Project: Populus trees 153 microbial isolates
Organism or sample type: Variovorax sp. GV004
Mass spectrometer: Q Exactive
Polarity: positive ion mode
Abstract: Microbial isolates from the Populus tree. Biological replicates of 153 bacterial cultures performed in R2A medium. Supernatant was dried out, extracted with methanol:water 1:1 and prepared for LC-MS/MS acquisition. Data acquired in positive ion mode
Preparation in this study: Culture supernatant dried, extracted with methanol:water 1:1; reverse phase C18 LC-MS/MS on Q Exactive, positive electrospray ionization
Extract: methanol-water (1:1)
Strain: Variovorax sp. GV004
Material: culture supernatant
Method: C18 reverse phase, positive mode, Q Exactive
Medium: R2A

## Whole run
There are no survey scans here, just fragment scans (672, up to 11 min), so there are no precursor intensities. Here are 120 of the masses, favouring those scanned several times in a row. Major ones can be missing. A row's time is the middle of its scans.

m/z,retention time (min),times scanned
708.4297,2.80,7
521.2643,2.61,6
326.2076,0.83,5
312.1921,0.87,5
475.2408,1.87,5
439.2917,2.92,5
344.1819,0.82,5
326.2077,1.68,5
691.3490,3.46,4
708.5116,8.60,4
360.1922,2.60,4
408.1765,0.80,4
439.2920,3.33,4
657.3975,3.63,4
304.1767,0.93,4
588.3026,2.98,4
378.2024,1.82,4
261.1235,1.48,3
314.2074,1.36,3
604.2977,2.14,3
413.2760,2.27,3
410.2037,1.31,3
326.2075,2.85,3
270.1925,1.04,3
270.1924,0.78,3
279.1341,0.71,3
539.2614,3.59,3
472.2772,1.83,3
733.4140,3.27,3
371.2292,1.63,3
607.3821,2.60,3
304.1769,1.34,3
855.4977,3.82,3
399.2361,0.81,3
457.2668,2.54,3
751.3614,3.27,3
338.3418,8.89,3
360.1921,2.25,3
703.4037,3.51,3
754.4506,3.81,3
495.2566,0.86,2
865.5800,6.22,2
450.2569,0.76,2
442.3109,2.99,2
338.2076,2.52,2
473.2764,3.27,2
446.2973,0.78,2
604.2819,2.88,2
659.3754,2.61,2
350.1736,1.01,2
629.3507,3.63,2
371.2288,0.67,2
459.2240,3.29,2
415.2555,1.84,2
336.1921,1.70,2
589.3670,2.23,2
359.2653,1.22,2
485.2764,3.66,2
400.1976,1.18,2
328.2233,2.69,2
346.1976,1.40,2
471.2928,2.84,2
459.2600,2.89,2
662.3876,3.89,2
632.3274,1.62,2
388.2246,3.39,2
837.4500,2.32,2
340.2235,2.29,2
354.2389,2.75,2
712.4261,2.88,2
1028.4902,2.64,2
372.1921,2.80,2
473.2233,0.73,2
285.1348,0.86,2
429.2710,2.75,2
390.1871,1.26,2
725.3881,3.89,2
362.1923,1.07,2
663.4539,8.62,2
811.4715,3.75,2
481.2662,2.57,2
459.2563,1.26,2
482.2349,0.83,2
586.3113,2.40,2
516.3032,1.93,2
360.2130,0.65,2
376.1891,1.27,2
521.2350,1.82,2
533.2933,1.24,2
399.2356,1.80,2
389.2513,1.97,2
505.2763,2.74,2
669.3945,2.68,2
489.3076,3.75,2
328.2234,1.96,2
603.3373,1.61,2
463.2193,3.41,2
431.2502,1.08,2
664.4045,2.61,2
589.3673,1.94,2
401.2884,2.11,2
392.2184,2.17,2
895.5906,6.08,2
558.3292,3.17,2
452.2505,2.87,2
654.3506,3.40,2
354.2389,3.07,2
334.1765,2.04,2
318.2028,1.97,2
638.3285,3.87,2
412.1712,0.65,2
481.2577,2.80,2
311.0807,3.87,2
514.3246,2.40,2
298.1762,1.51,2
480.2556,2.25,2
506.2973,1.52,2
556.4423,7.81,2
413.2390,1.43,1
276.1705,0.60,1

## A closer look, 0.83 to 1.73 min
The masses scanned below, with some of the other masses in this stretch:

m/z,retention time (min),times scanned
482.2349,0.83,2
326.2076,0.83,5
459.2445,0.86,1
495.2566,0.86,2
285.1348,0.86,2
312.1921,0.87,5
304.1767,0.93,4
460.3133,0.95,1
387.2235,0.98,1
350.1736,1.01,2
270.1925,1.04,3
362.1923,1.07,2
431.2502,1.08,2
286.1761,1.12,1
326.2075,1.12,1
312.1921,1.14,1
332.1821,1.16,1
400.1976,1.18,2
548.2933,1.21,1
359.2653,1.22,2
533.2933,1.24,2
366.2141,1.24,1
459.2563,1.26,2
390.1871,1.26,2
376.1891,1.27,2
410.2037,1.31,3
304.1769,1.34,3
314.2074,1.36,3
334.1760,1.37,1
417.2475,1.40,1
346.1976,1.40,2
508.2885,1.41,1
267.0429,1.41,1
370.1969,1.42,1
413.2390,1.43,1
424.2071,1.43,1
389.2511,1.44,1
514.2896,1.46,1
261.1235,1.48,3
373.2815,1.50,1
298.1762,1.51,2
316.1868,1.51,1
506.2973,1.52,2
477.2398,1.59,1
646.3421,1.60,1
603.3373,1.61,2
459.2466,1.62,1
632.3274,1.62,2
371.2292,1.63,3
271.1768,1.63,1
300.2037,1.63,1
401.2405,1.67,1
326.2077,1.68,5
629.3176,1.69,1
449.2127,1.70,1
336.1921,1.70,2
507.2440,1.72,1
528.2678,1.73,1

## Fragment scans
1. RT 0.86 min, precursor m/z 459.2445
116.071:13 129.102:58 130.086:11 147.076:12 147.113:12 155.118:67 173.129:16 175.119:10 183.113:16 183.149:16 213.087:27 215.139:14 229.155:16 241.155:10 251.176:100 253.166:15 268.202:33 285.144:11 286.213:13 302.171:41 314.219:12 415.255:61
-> C20H35N4O8+; most likely C20H34N4O8 as [M+H]+. No structure assigned.
Assigned peaks: 116.071: C5H10NO2+; 130.086: C6H12NO2+; 147.076: C5H11N2O3+; 147.113: C6H15N2O2+; 155.118: C8H15N2O+; 173.129: C8H17N2O2+; 175.119: C6H15N4O2+; 183.113: C9H15N2O2+; 183.149: C10H19N2O+; 213.087: C9H13N2O4+; 215.139: C10H19N2O3+; 229.155: C11H21N2O3+; 241.155: C12H21N2O3+; 251.176: C14H23N2O2+; 253.166: C12H21N4O2+; 268.202: C14H26N3O2+; 285.144: C13H21N2O5+; 286.213: C14H28N3O3+; 302.171: C13H24N3O5+; 415.255: C19H35N4O6+

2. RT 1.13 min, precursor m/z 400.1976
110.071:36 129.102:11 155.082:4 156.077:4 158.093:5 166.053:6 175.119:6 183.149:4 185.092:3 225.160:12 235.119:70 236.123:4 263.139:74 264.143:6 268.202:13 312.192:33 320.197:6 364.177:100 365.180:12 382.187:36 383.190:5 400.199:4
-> Tentatively NC(Cc1cnc[nH]1)C(=O)N1CCCC1C(=O)NC(Cc1ccccc1)C(=O)O or a related isomer (C20H25N5O4, [M+H]+). Class: Polypeptides.
Assigned peaks: 110.071: C5H8N3+; 155.082: C7H11N2O2+; 158.093: C6H12N3O2+; 175.119: C6H15N4O2+; 183.149: C10H19N2O+; 225.160: C12H21N2O2+; 235.119: C11H15N4O2+; 263.139: C14H19N2O3+; 364.177: C20H22N5O2+; 382.187: C20H24N5O3+; 400.199: C20H26N5O4+ precursor

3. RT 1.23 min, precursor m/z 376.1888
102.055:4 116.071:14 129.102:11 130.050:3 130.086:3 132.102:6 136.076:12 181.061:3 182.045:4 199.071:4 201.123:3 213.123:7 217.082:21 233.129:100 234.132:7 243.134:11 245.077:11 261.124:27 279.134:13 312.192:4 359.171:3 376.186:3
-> Tentatively Pro-Tyr-Pro, O=C(NC(Cc1ccc(O)cc1)C(=O)N1CCCC1C(=O)O)C1CCCN1 or a related isomer (C19H25N3O5, [M+H]+).
Assigned peaks: 116.071: C5H10NO2+; 132.102: C6H14NO2+; 136.076: C8H10NO+; 213.123: C10H17N2O3+; 217.082: C8H13N2O5+; 233.129: C13H17N2O2+; 243.134: C11H19N2O4+; 261.124: C14H17N2O3+; 279.134: C14H19N2O4+; 376.186: C19H26N3O5+ precursor

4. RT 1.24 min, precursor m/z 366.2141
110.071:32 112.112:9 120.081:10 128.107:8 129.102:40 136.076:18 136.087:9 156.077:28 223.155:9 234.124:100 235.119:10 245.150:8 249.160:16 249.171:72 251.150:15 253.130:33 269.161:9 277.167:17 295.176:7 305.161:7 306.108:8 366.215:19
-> C17H28N5O4+; most likely C17H27N5O4 as [M+H]+. No structure assigned. This scan alone may not settle the call.
Assigned peaks: 110.071: C5H8N3+; 112.112: C7H14N+; 128.107: C7H14NO+; 136.076: C8H10NO+; 136.087: C7H10N3+; 156.077: C6H10N3O2+; 223.155: C11H19N4O+; 234.124: C12H16N3O2+; 235.119: C11H15N4O2+; 245.150: C11H21N2O4+; 249.160: C14H21N2O2+; 249.171: C13H21N4O+; 251.150: C12H19N4O2+; 253.130: C11H17N4O3+; 269.161: C12H21N4O3+; 277.167: C14H21N4O2+; 295.176: C14H23N4O3+; 305.161: C15H21N4O3+; 366.215: C17H28N5O4+ precursor

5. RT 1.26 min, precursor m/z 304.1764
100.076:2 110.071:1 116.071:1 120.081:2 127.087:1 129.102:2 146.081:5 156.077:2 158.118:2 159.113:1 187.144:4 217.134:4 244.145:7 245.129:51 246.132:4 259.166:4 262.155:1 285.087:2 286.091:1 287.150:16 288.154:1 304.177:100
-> Tentatively N=C(N)NCCCC1NC(=O)C(Cc2ccccc2)NC1=O or a related isomer (C15H21N5O2, [M+H]+). Class: Carboxylic acids and derivatives.
Assigned peaks: 100.076: C5H10NO+; 158.118: C8H16NO2+; 187.144: C9H19N2O2+; 217.134: C13H17N2O+; 244.145: C14H18N3O+; 245.129: C14H17N2O2+; 287.150: C15H19N4O2+; 304.177: C15H22N5O2+ precursor

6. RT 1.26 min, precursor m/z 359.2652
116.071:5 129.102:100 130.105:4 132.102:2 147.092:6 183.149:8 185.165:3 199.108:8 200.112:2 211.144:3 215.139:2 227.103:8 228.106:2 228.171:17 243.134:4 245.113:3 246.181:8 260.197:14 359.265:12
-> Tentatively Ile-Lys-Val, CCC(C)C(N)C(=O)NC(CCCCN)C(=O)NC(C(=O)O)C(C)C or a related isomer (C17H34N4O4, [M+H]+). Class: Polypeptides.
Assigned peaks: 116.071: C5H10NO2+; 147.092: C9H11N2+; 183.149: C10H19N2O+; 199.108: C9H15N2O3+; 228.171: C11H22N3O2+; 246.181: C11H24N3O3+; 260.197: C12H26N3O3+; 359.265: C17H35N4O4+ precursor

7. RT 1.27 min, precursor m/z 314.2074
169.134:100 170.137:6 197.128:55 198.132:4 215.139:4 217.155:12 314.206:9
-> Likely Pro-Val-Val, CC(C)C(NC(=O)C(NC(=O)C1CCCN1)C(C)C)C(=O)O or a close isomer (C15H27N3O4, [M+H]+). Class: Polypeptides.
Assigned peaks: 169.134: C9H17N2O+; 197.128: C10H17N2O2+; 217.155: C10H21N2O3+; 314.206: C15H28N3O4+ precursor

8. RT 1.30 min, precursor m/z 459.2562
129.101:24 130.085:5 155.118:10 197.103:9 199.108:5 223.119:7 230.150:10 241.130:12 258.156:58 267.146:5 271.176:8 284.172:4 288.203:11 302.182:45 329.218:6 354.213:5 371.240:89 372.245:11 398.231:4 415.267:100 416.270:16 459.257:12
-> Mass differences fit CO2 to 415.267. Small ions: 155.118 C8H15N2O+. Formula candidates: C19H35N6O7+, score 0.20. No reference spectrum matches.

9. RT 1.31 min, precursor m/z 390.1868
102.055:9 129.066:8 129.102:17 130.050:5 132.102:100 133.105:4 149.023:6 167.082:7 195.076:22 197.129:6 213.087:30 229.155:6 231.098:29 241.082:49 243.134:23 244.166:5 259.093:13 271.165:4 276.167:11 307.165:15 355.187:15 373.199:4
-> Tentatively Glu-Ile-Glu, CCC(C)C(NC(=O)C(N)CCC(=O)O)C(=O)NC(CCC(=O)O)C(=O)O or a related isomer (C16H27N3O8, [M+H]+).
Assigned peaks: 102.055: C4H8NO2+; 129.066: C5H9N2O2+; 130.050: C5H8NO3+; 132.102: C6H14NO2+; 149.023: C8H5O3+; 167.082: C8H11N2O2+; 195.076: C9H11N2O3+; 197.129: C10H17N2O2+; 213.087: C9H13N2O4+; 229.155: C11H21N2O3+; 231.098: C9H15N2O5+; 241.082: C10H13N2O5+; 243.134: C11H19N2O4+; 244.166: C11H22N3O3+; 259.093: C10H15N2O6+; 271.165: C13H23N2O4+

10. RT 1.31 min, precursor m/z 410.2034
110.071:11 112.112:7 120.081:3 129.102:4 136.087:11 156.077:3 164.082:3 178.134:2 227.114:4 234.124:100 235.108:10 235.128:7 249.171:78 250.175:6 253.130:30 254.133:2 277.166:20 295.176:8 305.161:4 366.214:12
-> Mass differences fit CO2 to 366.214. Small ions: 136.087 C7H10N3+, 112.112 C7H14N+, 110.071 C5H8N3+. Formula candidates: C18H28N5O6+, score 0.32. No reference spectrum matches.

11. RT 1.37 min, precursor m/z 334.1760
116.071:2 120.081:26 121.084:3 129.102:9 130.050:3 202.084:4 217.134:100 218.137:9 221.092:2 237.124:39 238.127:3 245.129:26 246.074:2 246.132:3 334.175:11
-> Tentatively Pro-Phe-Ala, CC(NC(=O)C(Cc1ccccc1)NC(=O)C1CCCN1)C(=O)O or a related isomer (C17H23N3O4, [M+H]+). Class: Polypeptides.
Assigned peaks: 217.134: C13H17N2O+; 237.124: C12H17N2O3+; 245.129: C14H17N2O2+; 334.175: C17H24N3O4+ precursor
Candidates for C17H23N3O4 [M+H]+, with the chance of each: Pro-Phe-Ala, CC(NC(=O)C(Cc1ccccc1)NC(=O)C1CCCN1)C(=O)O (0.35); something else (0.65)

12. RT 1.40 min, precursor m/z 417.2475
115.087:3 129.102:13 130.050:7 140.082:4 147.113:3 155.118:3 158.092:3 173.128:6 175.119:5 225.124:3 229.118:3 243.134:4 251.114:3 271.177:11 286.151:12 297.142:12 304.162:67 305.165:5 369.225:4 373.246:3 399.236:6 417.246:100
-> Ion formula probably C17H33N6O6+.
Assigned peaks: 115.087: C5H11N2O+; 130.050: C5H8NO3+; 140.082: C6H10N3O+; 147.113: C6H15N2O2+; 155.118: C8H15N2O+; 158.092: C6H12N3O2+; 173.128: C8H17N2O2+; 175.119: C6H15N4O2+; 225.124: C11H17N2O3+; 229.118: C10H17N2O4+; 243.134: C11H19N2O4+; 271.177: C12H23N4O3+; 286.151: C11H20N5O4+; 304.162: C11H22N5O5+; 369.225: C16H29N6O4+; 399.236: C17H31N6O5+; 417.246: C17H33N6O6+ precursor

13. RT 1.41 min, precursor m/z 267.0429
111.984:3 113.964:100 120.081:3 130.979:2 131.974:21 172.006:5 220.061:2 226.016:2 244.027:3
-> Probably not a sample metabolite as such: iron adduct ion, FeC10H15N2O3+. This scan alone may not settle the call.

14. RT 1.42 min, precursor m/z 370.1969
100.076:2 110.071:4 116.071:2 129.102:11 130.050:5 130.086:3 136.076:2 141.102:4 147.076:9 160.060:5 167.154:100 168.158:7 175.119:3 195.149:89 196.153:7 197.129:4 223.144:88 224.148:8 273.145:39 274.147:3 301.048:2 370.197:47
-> C17H28N3O6+; most likely C17H27N3O6 as [M+H]+. No structure assigned.
Assigned peaks: 110.071: C5H8N3+; 130.050: C5H8NO3+; 141.102: C7H13N2O+; 147.076: C5H11N2O3+; 160.060: C6H10NO4+; 167.154: C10H19N2+; 195.149: C11H19N2O+; 197.129: C10H17N2O2+; 223.144: C12H19N2O2+; 273.145: C12H21N2O5+; 370.197: C17H28N3O6+ precursor

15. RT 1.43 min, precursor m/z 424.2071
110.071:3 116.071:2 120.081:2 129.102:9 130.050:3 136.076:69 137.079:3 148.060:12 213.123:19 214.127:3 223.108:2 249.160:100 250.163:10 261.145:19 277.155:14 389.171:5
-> C20H30N3O7+; most likely C20H29N3O7 as [M+H]+. No structure assigned. Class: Polypeptides.
Assigned peaks: 136.076: C8H10NO+; 148.060: C5H10NO4+; 213.123: C10H17N2O3+; 249.160: C14H21N2O2+; 261.145: C11H21N2O5+; 277.155: C15H21N2O3+; 389.171: C20H25N2O6+
Candidates for C20H29N3O7 [M+H]+, with the chance of each: Tyr-Leu-Glu, CC(C)CC(NC(=O)C(N)Cc1ccc(O)cc1)C(=O)NC(CCC(=O)O)C(=O)O (0.10); Leu-Tyr-Glu, CC(C)CC(N)C(=O)NC(Cc1ccc(O)cc1)C(=O)NC(CCC(=O)O)C(=O)O (0.04); something else (0.86)

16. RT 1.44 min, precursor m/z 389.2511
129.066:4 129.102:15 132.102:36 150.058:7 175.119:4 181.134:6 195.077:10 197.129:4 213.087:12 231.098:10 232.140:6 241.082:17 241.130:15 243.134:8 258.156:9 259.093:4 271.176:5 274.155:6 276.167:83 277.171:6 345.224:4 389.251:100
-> C16H33N6O5+; most likely C16H32N6O5 as [M+H]+. No structure assigned. Class: Polypeptides.
Assigned peaks: 129.066: C5H9N2O2+; 132.102: C6H14NO2+; 175.119: C6H15N4O2+; 181.134: C10H17N2O+; 195.077: C9H11N2O3+; 197.129: C10H17N2O2+; 213.087: C9H13N2O4+; 231.098: C9H15N2O5+; 232.140: C8H18N5O3+; 241.130: C10H17N4O3+; 243.134: C11H19N2O4+; 258.156: C10H20N5O3+; 271.176: C12H23N4O3+; 274.155: C15H20N3O2+; 276.167: C10H22N5O4+; 345.224: C14H29N6O4+; 389.251: C16H33N6O5+ precursor

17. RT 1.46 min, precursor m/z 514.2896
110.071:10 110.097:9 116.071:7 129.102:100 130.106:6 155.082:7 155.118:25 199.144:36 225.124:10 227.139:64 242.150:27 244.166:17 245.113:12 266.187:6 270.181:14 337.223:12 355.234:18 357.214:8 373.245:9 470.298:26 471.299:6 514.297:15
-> Ion formula probably C23H40N5O8+. This scan alone may not settle the call.
Assigned peaks: 110.071: C5H8N3+; 110.097: C7H12N+; 116.071: C5H10NO2+; 155.082: C7H11N2O2+; 155.118: C8H15N2O+; 199.144: C10H19N2O2+; 225.124: C11H17N2O3+; 227.139: C11H19N2O3+; 242.150: C11H20N3O3+; 244.166: C11H22N3O3+; 245.113: C10H17N2O5+; 266.187: C14H24N3O2+; 270.181: C13H24N3O3+; 357.214: C16H29N4O5+; 373.245: C17H33N4O5+; 470.298: C22H40N5O6+

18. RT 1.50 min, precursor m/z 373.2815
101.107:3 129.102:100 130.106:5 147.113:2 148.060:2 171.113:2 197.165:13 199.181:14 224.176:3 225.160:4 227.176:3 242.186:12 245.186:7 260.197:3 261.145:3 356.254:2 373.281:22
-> Tentatively Leu-Lys-Leu, CC(C)CC(N)C(=O)NC(CCCCN)C(=O)NC(CC(C)C)C(=O)O or a related isomer (C18H36N4O4, [M+H]+).
Assigned peaks: 197.165: C11H21N2O+; 199.181: C11H23N2O+; 225.160: C12H21N2O2+; 242.186: C12H24N3O2+; 245.186: C12H25N2O3+; 373.281: C18H37N4O4+ precursor

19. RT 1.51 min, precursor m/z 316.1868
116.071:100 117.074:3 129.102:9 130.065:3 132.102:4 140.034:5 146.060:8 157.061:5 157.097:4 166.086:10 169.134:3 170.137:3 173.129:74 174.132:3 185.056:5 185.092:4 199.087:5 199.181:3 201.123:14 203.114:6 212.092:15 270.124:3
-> Tentatively Leu-Ser-Pro, CC(C)CC(N)C(=O)NC(CO)C(=O)N1CCCC1C(=O)O or a related isomer (C14H25N3O5, [M+H]+). Class: Carboxylic acids and derivatives.
Assigned peaks: 116.071: C5H10NO2+; 132.102: C6H14NO2+; 140.034: C6H6NO3+; 146.060: C9H8NO+; 157.061: C6H9N2O3+; 166.086: C9H12NO2+; 173.129: C8H17N2O2+; 185.056: C7H9N2O4+; 199.087: C12H11N2O+; 201.123: C9H17N2O3+; 212.092: C10H14NO4+

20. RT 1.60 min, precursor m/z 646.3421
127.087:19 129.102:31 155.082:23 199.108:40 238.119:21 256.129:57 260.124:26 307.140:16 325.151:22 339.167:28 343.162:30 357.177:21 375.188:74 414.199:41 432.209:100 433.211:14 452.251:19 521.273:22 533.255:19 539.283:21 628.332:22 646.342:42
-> C27H48N7O11+; most likely C27H47N7O11 as [M+H]+. No structure assigned.
Assigned peaks: 127.087: C6H11N2O+; 155.082: C7H11N2O2+; 199.108: C9H15N2O3+; 238.119: C11H16N3O3+; 256.129: C11H18N3O4+; 260.124: C10H18N3O5+; 307.140: C14H19N4O4+; 343.162: C14H23N4O6+; 375.188: C15H27N4O7+; 432.209: C17H30N5O8+; 452.251: C21H34N5O6+; 533.255: C21H37N6O10+; 539.283: C24H39N6O8+; 628.332: C27H46N7O10+; 646.342: C27H48N7O11+ precursor

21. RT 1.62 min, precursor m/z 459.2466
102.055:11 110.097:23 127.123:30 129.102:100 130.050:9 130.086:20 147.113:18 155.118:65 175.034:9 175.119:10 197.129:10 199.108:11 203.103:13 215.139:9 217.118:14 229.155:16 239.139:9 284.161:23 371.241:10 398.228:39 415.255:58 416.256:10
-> Ion formula probably C20H35N4O8+. This scan alone may not settle the call.
Assigned peaks: 102.055: C4H8NO2+; 110.097: C7H12N+; 127.123: C7H15N2+; 130.050: C5H8NO3+; 130.086: C6H12NO2+; 147.113: C6H15N2O2+; 155.118: C8H15N2O+; 175.034: C5H7N2O5+; 175.119: C6H15N4O2+; 197.129: C10H17N2O2+; 199.108: C9H15N2O3+; 203.103: C8H15N2O4+; 215.139: C10H19N2O3+; 217.118: C9H17N2O4+; 229.155: C11H21N2O3+; 239.139: C12H19N2O3+; 284.161: C13H22N3O4+; 371.241: C18H33N3O5+•; 398.228: C19H32N3O6+; 415.255: C19H35N4O6+

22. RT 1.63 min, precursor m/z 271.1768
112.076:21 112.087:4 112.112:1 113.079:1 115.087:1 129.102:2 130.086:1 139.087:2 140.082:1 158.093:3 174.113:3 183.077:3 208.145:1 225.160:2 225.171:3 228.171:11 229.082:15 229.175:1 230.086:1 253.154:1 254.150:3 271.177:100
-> Ion formula probably C12H23N4O3+.
Assigned peaks: 112.076: C6H10NO+; 112.087: C5H10N3+; 139.087: C7H11N2O+; 140.082: C6H10N3O+; 158.093: C6H12N3O2+; 174.113: C8H16NO3+; 183.077: C8H11N2O3+; 208.145: C11H18N3O+; 225.171: C11H21N4O+; 228.171: C11H22N3O2+; 254.150: C12H20N3O3+; 271.177: C12H23N4O3+ precursor

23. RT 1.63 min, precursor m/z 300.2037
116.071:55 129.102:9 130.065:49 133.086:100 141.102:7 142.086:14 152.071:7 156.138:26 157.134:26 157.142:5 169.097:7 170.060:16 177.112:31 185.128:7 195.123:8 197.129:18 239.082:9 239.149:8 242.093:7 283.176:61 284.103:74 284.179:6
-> Small ions: 169.097 C8H13N2O2+, 157.134 C8H17N2O+, 156.138 C9H18NO+, 141.102 C7H13N2O+. No formula scored well. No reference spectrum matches.

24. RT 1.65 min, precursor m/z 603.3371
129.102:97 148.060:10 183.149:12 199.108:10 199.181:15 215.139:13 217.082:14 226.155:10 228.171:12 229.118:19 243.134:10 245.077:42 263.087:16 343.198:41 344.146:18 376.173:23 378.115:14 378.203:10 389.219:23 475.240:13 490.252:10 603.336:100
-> C26H47N6O10+; most likely C26H46N6O10 as [M+H]+. No structure assigned.
Assigned peaks: 148.060: C5H10NO4+; 183.149: C10H19N2O+; 199.108: C9H15N2O3+; 199.181: C11H23N2O+; 215.139: C10H19N2O3+; 217.082: C8H13N2O5+; 226.155: C11H20N3O2+; 228.171: C11H22N3O2+; 229.118: C10H17N2O4+; 243.134: C11H19N2O4+; 245.077: C9H13N2O6+; 263.087: C9H15N2O7+; 343.198: C15H27N4O5+; 344.146: C14H22N3O7+; 376.173: C15H26N3O8+; 378.115: C13H20N3O10+; 378.203: C19H28N3O5+; 389.219: C19H33O8+; 475.240: C20H35N4O9+; 490.252: C20H36N5O9+; 603.336: C26H47N6O10+ precursor

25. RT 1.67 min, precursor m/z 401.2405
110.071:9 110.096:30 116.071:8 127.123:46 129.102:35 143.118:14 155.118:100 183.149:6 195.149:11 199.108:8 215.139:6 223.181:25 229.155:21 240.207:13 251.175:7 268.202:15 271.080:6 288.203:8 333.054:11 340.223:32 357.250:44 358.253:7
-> Mass differences fit CO2 to 357.250. Small ions: 155.118 C8H15N2O+, 143.118 C7H15N2O+, 127.123 C7H15N2+, 116.071 C5H10NO2+, 110.096 C7H12N+, 110.071 C5H8N3+. No formula scored well. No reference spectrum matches.

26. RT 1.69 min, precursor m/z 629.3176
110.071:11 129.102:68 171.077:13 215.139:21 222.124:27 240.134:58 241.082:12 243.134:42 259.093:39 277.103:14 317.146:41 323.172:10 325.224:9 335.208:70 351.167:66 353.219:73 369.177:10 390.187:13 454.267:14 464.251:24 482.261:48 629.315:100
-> C27H45N6O11+; most likely C27H44N6O11 as [M+H]+. No structure assigned.
Assigned peaks: 110.071: C5H8N3+; 171.077: C7H11N2O3+; 215.139: C10H19N2O3+; 222.124: C11H16N3O2+; 240.134: C11H18N3O3+; 241.082: C10H13N2O5+; 243.134: C11H19N2O4+; 259.093: C10H15N2O6+; 277.103: C10H17N2O7+; 323.172: C15H23N4O4+; 325.224: C16H29N4O3+; 390.187: C16H28N3O8+; 629.315: C27H45N6O11+ precursor

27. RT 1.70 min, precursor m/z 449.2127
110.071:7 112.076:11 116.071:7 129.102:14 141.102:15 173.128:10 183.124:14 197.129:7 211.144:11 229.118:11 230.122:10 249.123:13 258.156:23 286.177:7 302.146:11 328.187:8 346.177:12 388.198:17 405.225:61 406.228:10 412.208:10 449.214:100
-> Ion formula probably C20H29N6O6+. This scan alone may not settle the call.
Assigned peaks: 110.071: C5H8N3+; 112.076: C6H10NO+; 116.071: C5H10NO2+; 141.102: C7H13N2O+; 173.128: C8H17N2O2+; 183.124: C8H15N4O+; 197.129: C10H17N2O2+; 211.144: C11H19N2O2+; 229.118: C10H17N2O4+; 249.123: C13H17N2O3+; 258.156: C10H20N5O3+; 286.177: C13H24N3O4+; 302.146: C11H20N5O5+; 328.187: C15H26N3O5+; 346.177: C18H24N3O4+; 388.198: C19H26N5O4+; 405.225: C19H29N6O4+; 449.214: C20H29N6O6+ precursor

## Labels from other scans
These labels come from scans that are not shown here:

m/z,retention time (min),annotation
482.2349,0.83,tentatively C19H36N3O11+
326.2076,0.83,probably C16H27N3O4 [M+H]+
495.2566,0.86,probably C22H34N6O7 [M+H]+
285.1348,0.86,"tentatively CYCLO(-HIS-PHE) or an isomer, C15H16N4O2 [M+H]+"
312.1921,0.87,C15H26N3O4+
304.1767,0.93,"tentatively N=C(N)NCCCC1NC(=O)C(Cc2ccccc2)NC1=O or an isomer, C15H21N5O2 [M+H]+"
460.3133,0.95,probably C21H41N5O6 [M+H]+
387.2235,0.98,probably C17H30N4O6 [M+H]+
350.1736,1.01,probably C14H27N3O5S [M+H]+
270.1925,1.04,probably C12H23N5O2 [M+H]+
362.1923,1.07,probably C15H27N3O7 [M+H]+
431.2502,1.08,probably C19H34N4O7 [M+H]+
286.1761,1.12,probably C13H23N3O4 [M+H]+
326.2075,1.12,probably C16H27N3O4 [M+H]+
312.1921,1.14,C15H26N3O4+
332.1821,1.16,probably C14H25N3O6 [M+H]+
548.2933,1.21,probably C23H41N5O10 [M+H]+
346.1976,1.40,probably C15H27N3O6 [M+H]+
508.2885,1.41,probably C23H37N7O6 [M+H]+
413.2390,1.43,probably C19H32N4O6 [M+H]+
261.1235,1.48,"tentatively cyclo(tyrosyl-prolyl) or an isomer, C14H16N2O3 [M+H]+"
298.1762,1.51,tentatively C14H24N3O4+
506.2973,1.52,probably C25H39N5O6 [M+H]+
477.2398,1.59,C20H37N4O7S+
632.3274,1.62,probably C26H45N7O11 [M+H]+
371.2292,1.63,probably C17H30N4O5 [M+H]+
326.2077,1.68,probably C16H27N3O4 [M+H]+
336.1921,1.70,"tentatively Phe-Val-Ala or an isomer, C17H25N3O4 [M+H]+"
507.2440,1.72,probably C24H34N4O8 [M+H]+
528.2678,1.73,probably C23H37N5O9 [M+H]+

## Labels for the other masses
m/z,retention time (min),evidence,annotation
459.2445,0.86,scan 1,probably C20H34N4O8 [M+H]+
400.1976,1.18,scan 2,"tentatively NC(Cc1cnc[nH]1)C(=O)N1CCCC1C(=O)NC(Cc1ccccc1)C(=O)O or an isomer, C20H25N5O4 [M+H]+"
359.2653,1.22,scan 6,"tentatively Ile-Lys-Val or an isomer, C17H34N4O4 [M+H]+"
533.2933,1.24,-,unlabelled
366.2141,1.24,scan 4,probably C17H27N5O4 [M+H]+
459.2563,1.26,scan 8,unlabelled
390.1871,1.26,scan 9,"tentatively Glu-Ile-Glu or an isomer, C16H27N3O8 [M+H]+"
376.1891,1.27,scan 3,"tentatively Pro-Tyr-Pro or an isomer, C19H25N3O5 [M+H]+"
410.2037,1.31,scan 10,unlabelled
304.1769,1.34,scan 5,"tentatively N=C(N)NCCCC1NC(=O)C(Cc2ccccc2)NC1=O or an isomer, C15H21N5O2 [M+H]+"
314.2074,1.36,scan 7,"likely Pro-Val-Val or an isomer, C15H27N3O4 [M+H]+"
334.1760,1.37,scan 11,"tentatively Pro-Phe-Ala or an isomer, C17H23N3O4 [M+H]+"
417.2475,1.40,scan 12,tentatively C17H33N6O6+
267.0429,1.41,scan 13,probably an iron adduct ion
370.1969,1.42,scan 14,probably C17H27N3O6 [M+H]+
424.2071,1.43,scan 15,probably C20H29N3O7 [M+H]+
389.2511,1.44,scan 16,probably C16H32N6O5 [M+H]+
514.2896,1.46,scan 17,tentatively C23H40N5O8+
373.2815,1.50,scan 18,"tentatively Leu-Lys-Leu or an isomer, C18H36N4O4 [M+H]+"
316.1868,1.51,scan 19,"tentatively Leu-Ser-Pro or an isomer, C14H25N3O5 [M+H]+"
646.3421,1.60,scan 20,probably C27H47N7O11 [M+H]+
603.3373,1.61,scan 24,probably C26H46N6O10 [M+H]+
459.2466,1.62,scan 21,tentatively C20H35N4O8+
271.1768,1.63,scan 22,tentatively C12H23N4O3+
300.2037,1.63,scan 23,unlabelled
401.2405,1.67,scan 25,unlabelled
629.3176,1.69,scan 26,probably C27H44N6O11 [M+H]+
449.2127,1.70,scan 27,tentatively C20H29N6O6+